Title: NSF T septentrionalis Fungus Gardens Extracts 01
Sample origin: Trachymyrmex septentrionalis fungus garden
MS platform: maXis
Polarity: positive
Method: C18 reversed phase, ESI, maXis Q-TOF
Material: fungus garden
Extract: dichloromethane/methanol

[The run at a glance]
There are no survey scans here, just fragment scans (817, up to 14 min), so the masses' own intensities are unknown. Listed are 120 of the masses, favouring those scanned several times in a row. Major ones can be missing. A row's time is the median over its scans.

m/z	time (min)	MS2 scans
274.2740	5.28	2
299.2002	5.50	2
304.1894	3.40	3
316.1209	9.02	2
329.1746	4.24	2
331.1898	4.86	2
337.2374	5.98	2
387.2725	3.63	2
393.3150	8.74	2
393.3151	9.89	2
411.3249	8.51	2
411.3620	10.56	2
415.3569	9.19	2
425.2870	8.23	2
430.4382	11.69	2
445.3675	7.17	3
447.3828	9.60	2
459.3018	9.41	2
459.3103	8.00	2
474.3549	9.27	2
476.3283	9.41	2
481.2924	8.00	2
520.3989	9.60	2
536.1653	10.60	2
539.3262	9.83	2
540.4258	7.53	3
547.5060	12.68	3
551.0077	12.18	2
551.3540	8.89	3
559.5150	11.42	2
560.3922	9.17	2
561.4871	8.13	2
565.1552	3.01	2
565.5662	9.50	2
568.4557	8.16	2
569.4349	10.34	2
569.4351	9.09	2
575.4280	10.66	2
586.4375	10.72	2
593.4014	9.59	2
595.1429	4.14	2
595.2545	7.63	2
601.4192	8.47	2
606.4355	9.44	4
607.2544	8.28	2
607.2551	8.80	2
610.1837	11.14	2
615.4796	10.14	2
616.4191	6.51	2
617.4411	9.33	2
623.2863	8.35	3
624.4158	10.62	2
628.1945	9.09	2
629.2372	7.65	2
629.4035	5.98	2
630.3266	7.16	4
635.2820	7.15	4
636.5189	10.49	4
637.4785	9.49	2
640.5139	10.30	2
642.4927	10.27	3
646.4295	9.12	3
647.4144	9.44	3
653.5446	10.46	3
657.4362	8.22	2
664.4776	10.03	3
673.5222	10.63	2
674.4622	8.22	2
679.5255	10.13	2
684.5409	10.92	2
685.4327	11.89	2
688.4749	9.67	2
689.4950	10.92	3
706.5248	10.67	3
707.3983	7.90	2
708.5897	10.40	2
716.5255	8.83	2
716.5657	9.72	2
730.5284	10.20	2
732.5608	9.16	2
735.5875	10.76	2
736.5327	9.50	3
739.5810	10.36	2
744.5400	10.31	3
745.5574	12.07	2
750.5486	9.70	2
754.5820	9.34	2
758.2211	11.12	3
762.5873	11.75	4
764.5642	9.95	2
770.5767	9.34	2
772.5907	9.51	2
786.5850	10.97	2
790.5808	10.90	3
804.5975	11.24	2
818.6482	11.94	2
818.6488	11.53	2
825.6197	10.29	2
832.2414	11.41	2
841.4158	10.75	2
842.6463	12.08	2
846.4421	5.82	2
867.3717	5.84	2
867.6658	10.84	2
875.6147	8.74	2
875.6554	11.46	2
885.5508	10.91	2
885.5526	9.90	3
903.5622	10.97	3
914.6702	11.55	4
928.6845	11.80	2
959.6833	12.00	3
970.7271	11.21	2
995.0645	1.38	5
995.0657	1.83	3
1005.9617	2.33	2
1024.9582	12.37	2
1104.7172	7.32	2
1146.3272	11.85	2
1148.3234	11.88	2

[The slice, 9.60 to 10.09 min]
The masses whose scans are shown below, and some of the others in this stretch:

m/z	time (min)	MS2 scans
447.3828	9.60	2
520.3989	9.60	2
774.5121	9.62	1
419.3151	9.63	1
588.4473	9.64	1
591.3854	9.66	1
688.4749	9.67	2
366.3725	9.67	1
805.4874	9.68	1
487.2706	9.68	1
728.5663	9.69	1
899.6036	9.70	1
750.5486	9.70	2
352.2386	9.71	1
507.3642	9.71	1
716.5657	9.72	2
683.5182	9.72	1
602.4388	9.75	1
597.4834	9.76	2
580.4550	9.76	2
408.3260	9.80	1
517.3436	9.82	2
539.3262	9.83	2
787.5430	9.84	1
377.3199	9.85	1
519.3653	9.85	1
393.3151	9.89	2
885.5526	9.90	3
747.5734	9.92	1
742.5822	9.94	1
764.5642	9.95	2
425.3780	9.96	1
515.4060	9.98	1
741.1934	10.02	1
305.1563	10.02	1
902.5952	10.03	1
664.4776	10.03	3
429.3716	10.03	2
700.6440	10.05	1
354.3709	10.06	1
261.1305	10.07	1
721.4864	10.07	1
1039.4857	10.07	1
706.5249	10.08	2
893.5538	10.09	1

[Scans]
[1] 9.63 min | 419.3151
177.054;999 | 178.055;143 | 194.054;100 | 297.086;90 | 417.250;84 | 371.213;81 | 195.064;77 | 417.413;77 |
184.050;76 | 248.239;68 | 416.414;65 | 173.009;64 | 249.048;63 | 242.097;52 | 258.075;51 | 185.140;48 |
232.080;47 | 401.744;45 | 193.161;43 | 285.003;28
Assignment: Best ion formula, uncertain: C26H43O4+.
Peak formulas, by exact mass: 177.054 C10H9O3+; 195.064 C10H11O4+
Ranked candidates for C26H42O4 [M+H]+: hexadecyl (E)-3-(4-hydroxy-3-methoxyphenyl)prop-2-enoate, CCCCCCCCCCCCCCCCOC(=O)C=Cc1ccc(O)c(OC)c1 0.17; hexadecyl (E)-3-(3-hydroxy-4-methoxyphenyl)prop-2-enoate, CCCCCCCCCCCCCCCCOC(=O)C=Cc1ccc(OC)c(O)c1 (in silico) 0.03; not listed 0.80

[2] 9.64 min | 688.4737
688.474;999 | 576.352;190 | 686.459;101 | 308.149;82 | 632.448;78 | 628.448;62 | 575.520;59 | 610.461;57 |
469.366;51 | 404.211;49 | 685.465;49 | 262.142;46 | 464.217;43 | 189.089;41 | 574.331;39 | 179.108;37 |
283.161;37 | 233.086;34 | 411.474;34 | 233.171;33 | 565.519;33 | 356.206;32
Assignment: Best ion formula, uncertain: C38H67NNaO8+. A better scan would help confirm this.

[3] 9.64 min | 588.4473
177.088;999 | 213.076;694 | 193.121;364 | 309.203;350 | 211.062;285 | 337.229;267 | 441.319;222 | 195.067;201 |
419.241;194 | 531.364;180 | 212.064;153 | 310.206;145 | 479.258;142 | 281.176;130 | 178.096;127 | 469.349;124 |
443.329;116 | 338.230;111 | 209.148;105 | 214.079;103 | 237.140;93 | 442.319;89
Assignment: Best ion formula, uncertain: C32H62NO8+. This ion alone may not settle the call.

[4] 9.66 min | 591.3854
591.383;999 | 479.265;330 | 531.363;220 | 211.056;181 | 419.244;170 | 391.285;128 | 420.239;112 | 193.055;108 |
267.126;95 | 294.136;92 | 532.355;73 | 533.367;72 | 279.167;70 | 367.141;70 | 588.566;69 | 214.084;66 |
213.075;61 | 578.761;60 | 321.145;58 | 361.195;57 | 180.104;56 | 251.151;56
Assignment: Best ion formula, uncertain: C32H56NaO8+. A better scan would help confirm this.

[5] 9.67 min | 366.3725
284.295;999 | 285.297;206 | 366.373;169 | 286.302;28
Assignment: [M+H]+ of C24H47NO; a weak lead is N-cyclohexyloctadecanamide, CCCCCCCCCCCCCCCCCC(=O)NC1CCCCC1 or something close to it.
Peak formulas, by exact mass: 284.295 C18H38NO+ (C6H10 lost); 366.373 precursor

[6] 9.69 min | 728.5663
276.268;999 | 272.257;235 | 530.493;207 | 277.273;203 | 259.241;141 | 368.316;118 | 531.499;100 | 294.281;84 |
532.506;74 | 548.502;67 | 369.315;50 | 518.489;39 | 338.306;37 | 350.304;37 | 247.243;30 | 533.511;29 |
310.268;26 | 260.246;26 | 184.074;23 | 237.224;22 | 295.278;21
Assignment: [M+H]+ of HexCer 35:2;O3, C41H77NO9.
Peak formulas, by exact mass: 259.241 C19H31+; 272.257 C16H34NO2+; 276.268 C19H34N+; 368.316 C22H42NO3+; 369.315 C26H41O+; 530.493 C35H64NO2+; 532.506 C35H66NO2+; 548.502 C35H66NO3+

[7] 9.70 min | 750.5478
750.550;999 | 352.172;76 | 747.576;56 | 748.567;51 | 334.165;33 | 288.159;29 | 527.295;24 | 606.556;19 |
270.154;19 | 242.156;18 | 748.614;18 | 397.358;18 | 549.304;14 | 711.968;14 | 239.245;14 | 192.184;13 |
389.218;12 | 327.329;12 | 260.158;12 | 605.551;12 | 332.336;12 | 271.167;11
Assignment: Comes out with scan 6, and together they fit one molecule, C41H77NO9, as [M+H]+ there and [M+Na]+ here. That would make the ion C41H77NNaO9+.

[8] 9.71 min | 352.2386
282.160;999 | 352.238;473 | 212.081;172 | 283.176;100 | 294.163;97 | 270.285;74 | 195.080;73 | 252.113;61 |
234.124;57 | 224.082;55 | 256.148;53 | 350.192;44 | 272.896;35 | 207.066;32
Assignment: [M+H]+ of C22H29N3O; a weak lead is CCC(C)(C)c1cc(-n2nc3ccccc3n2)c(O)c(C(C)(C)CC)c1 or something close to it. Class: Azoles.
Peak formulas, by exact mass: 195.080 C14H11O+; 212.081 C12H10N3O+; 224.082 C13H10N3O+; 252.113 C15H14N3O+; 282.160 C17H20N3O+ (C5H10 lost); 352.238 precursor
Ranked candidates for C22H29N3O [M+H]+: CCC(C)(C)c1cc(-n2nc3ccccc3n2)c(O)c(C(C)(C)CC)c1 0.31; not listed 0.69

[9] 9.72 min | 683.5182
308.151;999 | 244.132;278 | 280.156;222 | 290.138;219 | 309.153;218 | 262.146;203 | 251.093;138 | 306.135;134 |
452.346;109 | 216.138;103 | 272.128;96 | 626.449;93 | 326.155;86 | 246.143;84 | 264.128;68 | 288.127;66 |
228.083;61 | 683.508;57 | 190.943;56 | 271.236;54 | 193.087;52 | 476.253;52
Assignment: Best ion formula, uncertain: C38H71N2O8+. This ion alone may not settle the call.
Peak formulas, by exact mass: 216.138 C14H18NO+; 244.132 C15H18NO2+; 251.093 C16H13NO2+•; 262.146 C18H18N2+•; 272.128 C16H18NO3+; 280.156 C18H20N2O+•; 290.138 C16H20NO4+; 306.135 C16H20NO5+; 308.151 C19H20N2O2+•

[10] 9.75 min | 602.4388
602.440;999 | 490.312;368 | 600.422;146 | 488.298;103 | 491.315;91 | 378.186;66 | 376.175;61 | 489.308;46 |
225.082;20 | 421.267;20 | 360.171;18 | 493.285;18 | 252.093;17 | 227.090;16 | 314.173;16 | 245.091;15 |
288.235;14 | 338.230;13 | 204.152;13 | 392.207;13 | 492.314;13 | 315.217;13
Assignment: Best ion formula, uncertain: C34H61NNaO6+. A better scan would help confirm this.
Peak formulas, by exact mass: 227.090 C9H16NaO5+; 314.173 C17H25NNaO3+; 488.298 C26H43NNaO6+; 489.308 C26H44NNaO6+•; 490.312 C26H45NNaO6+; 602.440 precursor

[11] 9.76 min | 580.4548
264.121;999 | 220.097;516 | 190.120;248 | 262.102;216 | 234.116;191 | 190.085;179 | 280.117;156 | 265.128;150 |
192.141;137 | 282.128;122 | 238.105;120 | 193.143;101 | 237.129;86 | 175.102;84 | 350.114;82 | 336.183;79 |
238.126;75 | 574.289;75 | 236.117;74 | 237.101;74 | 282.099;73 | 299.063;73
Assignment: Best ion formula, uncertain: C34H62NO6+. This ion alone may not settle the call.

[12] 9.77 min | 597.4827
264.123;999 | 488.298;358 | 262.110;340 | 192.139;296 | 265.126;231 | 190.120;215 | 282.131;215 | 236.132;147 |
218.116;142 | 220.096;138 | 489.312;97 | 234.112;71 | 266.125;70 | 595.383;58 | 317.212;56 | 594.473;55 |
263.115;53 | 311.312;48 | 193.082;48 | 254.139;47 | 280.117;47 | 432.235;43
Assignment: Best ion formula, uncertain: C34H65N2O6+. This ion alone may not settle the call.
Peak formulas, by exact mass: 192.139 C12H18NO+; 193.082 C6H13N2O5+; 218.116 C13H16NO2+; 220.096 C12H14NO3+; 234.112 C13H16NO3+; 254.139 C13H20NO4+; 264.123 C14H18NO4+; 280.117 C14H18NO5+; 317.212 C20H29O3+

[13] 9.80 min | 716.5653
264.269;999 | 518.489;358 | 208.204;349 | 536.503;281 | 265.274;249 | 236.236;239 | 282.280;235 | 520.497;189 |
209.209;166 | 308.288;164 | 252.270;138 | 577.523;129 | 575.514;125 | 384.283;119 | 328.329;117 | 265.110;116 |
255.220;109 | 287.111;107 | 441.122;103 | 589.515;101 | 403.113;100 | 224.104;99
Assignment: Ion C40H78NO9+, likely [M+H]+ of C40H77NO9; structure open.

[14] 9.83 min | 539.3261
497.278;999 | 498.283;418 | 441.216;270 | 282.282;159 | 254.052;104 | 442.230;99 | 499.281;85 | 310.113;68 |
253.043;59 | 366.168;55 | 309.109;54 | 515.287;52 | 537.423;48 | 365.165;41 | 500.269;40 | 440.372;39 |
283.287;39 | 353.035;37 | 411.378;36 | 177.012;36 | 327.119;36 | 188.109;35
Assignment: Ion C31H49NaO4P+, likely [M+Na]+ of C31H49O4P; structure open. Class: Organic phosphoric acids and derivatives. This ion alone may not settle the call.
Peak formulas, by exact mass: 441.216 C24H35NaO4P+ (C7H14 lost); 497.278 C28H43NaO4P+ (C3H6 lost)

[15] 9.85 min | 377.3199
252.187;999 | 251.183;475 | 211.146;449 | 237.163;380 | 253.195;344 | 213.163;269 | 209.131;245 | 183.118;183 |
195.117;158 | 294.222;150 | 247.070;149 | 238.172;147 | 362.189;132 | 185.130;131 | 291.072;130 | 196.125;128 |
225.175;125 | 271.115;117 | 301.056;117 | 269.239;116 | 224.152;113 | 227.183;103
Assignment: Best ion formula, uncertain: C28H41+. A better scan would help confirm this.

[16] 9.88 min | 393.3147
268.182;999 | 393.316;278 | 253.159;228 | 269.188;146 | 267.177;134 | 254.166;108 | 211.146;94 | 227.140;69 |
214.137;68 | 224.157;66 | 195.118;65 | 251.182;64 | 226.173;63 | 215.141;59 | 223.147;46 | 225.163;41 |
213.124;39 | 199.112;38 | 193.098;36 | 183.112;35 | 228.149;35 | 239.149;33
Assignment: Ion C28H41O+, likely [M+H]+ of C28H40O; structure open. A better scan would help confirm this.
Peak formulas, by exact mass: 195.118 C15H15+; 223.147 C17H19+; 225.163 C17H21+; 253.159 C18H21O+; 254.166 C18H22O+•; 268.182 C19H24O+•; 393.316 precursor
Ranked candidates for C28H40O [M+H]+: Ergosta-4,6,8(14),22-tetraen-3-one, CC(C)C(C)C=CC(C)C1CCC2=C3C=CC4=CC(=O)CCC4(C)C3CCC21C 0.22; C=C(C=CC(C)C1CCC2C3=CC=C4CCCCC4(C)C3CCC21C)C(C)C=O 0.05; CC(C)C(C)C=CC(C)C1C=CC2C3=C(CCC21C)C1(C)CCC(=O)CC1=CC3 (in silico) 0.03; not listed 0.70

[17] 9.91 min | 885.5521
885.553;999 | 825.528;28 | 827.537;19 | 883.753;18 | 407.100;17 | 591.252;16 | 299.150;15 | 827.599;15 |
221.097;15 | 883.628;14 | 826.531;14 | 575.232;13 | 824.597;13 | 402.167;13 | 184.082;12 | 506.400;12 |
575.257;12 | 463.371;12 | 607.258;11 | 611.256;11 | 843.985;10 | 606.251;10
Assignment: Best ion formula, uncertain: C55H73N4O6+.

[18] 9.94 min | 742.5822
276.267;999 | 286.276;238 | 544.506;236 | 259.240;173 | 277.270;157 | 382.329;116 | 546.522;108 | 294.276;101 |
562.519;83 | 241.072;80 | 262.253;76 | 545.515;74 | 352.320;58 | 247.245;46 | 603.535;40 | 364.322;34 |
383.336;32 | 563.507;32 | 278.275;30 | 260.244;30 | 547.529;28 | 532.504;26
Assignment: Ion C42H80NO9+, likely [M+H]+ of C42H79NO9; structure open. Class: Sphingolipids.
Peak formulas, by exact mass: 262.253 C18H32N+; 276.267 C19H34N+; 352.320 C22H42NO2+; 382.329 C23H44NO3+; 545.515 C33H69O5+; 546.522 C36H68NO2+; 562.519 C36H68NO3+; 603.535 C39H71O4+

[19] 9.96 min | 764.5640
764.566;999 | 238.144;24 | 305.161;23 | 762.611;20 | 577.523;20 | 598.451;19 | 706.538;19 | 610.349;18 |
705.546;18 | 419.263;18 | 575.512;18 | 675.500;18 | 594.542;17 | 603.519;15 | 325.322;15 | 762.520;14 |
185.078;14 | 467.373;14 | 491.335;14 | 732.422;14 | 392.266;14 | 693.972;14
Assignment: Comes out with scan 18, and the two masses fit one molecule, C42H79NO9, as [M+H]+ there and [M+Na]+ here. The ion is then C42H79NNaO9+.

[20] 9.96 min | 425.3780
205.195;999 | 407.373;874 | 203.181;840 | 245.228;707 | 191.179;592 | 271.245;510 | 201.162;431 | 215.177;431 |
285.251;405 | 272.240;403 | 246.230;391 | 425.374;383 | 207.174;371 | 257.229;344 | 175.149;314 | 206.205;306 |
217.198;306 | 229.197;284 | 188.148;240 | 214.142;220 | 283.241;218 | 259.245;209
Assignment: The ion is C30H49O+.

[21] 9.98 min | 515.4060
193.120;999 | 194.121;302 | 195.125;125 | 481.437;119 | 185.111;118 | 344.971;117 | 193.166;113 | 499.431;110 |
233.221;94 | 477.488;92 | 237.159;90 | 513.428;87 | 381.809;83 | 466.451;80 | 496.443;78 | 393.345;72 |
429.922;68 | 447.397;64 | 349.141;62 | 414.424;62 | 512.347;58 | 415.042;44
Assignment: Best ion formula, uncertain: C31H56NaO4+. This ion alone may not settle the call.

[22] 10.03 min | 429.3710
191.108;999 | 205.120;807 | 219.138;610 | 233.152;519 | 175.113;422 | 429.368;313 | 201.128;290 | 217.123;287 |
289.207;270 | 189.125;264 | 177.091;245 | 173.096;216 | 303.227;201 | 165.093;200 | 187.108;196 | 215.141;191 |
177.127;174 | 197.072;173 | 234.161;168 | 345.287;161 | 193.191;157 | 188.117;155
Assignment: The ion is C29H49O2+. A better scan would help confirm this.

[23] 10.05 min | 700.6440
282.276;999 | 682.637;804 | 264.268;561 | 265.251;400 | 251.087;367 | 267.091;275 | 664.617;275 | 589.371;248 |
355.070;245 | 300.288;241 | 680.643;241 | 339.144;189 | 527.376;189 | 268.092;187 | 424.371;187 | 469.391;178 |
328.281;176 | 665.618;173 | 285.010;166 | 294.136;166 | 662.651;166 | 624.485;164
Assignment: Best ion formula, uncertain: C42H86NO6+.

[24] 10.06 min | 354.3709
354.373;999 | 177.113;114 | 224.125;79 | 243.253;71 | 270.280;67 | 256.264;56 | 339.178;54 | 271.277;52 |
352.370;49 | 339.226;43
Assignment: Best ion formula, uncertain: C23H48NO+. A better scan would help confirm this.

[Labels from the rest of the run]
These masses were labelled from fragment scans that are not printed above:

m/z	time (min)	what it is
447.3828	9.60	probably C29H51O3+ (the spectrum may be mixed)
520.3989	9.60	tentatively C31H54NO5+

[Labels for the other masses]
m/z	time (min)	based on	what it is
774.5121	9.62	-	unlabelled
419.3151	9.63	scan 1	tentatively C26H43O4+
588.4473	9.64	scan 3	tentatively C32H62NO8+
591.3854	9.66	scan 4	tentatively C32H56NaO8+
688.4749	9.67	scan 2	tentatively C38H67NNaO8+
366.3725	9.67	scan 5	tentatively N-cyclohexyloctadecanamide or an isomer, C24H47NO [M+H]+, usually a lab contaminant
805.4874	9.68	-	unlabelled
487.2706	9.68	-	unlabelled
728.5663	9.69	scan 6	HexCer 35:2;O3, C41H77NO9 [M+H]+
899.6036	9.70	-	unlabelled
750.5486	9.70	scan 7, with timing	probably [M+Na]+ of the molecule that gives 728.5663 (HexCer 35:2;O3)
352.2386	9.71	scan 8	tentatively CCC(C)(C)c1cc(-n2nc3ccccc3n2)c(O)c(C(C)(C)CC)c1 or an isomer, C22H29N3O [M+H]+, usually a lab contaminant
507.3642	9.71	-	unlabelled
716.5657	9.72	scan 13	probably C40H77NO9 [M+H]+
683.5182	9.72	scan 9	tentatively C38H71N2O8+
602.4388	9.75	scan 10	tentatively C34H61NNaO6+
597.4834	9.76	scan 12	tentatively C34H65N2O6+
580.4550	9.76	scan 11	tentatively C34H62NO6+
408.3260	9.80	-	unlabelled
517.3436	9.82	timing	probably [M+H]+ of the molecule that gives 539.3262 (C31H49O4P)
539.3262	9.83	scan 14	probably C31H49O4P [M+Na]+
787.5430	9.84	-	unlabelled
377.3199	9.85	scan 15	tentatively C28H41+
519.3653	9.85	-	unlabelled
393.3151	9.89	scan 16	probably C28H40O [M+H]+
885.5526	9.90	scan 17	tentatively C55H73N4O6+
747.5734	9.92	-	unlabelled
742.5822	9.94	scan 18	probably C42H79NO9 [M+H]+
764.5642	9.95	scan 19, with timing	probably [M+Na]+ of the molecule that gives 742.5822 (C42H79NO9)
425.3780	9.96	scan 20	probably C30H49O+
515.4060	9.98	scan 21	tentatively C31H56NaO4+
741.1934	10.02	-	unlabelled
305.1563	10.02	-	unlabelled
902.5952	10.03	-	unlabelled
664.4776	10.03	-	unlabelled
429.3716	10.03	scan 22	probably C29H49O2+
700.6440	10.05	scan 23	tentatively C42H86NO6+
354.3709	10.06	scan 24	tentatively C23H48NO+
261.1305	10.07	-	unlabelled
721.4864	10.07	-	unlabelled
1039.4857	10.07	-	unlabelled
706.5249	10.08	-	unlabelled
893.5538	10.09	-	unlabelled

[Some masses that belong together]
- At 9.69 min, 2 masses probably come from one molecule, HexCer 35:2;O3 (C41H77NO9): 728.5663 [M+H]+ and 750.5486 [M+Na]+.
- At 9.83 min, 2 masses probably come from one molecule, C31H49O4P: 539.3262 [M+Na]+ and 517.3436 [M+H]+.
- At 9.94 min, 2 masses probably come from one molecule, C42H79NO9: 742.5822 [M+H]+ and 764.5642 [M+Na]+.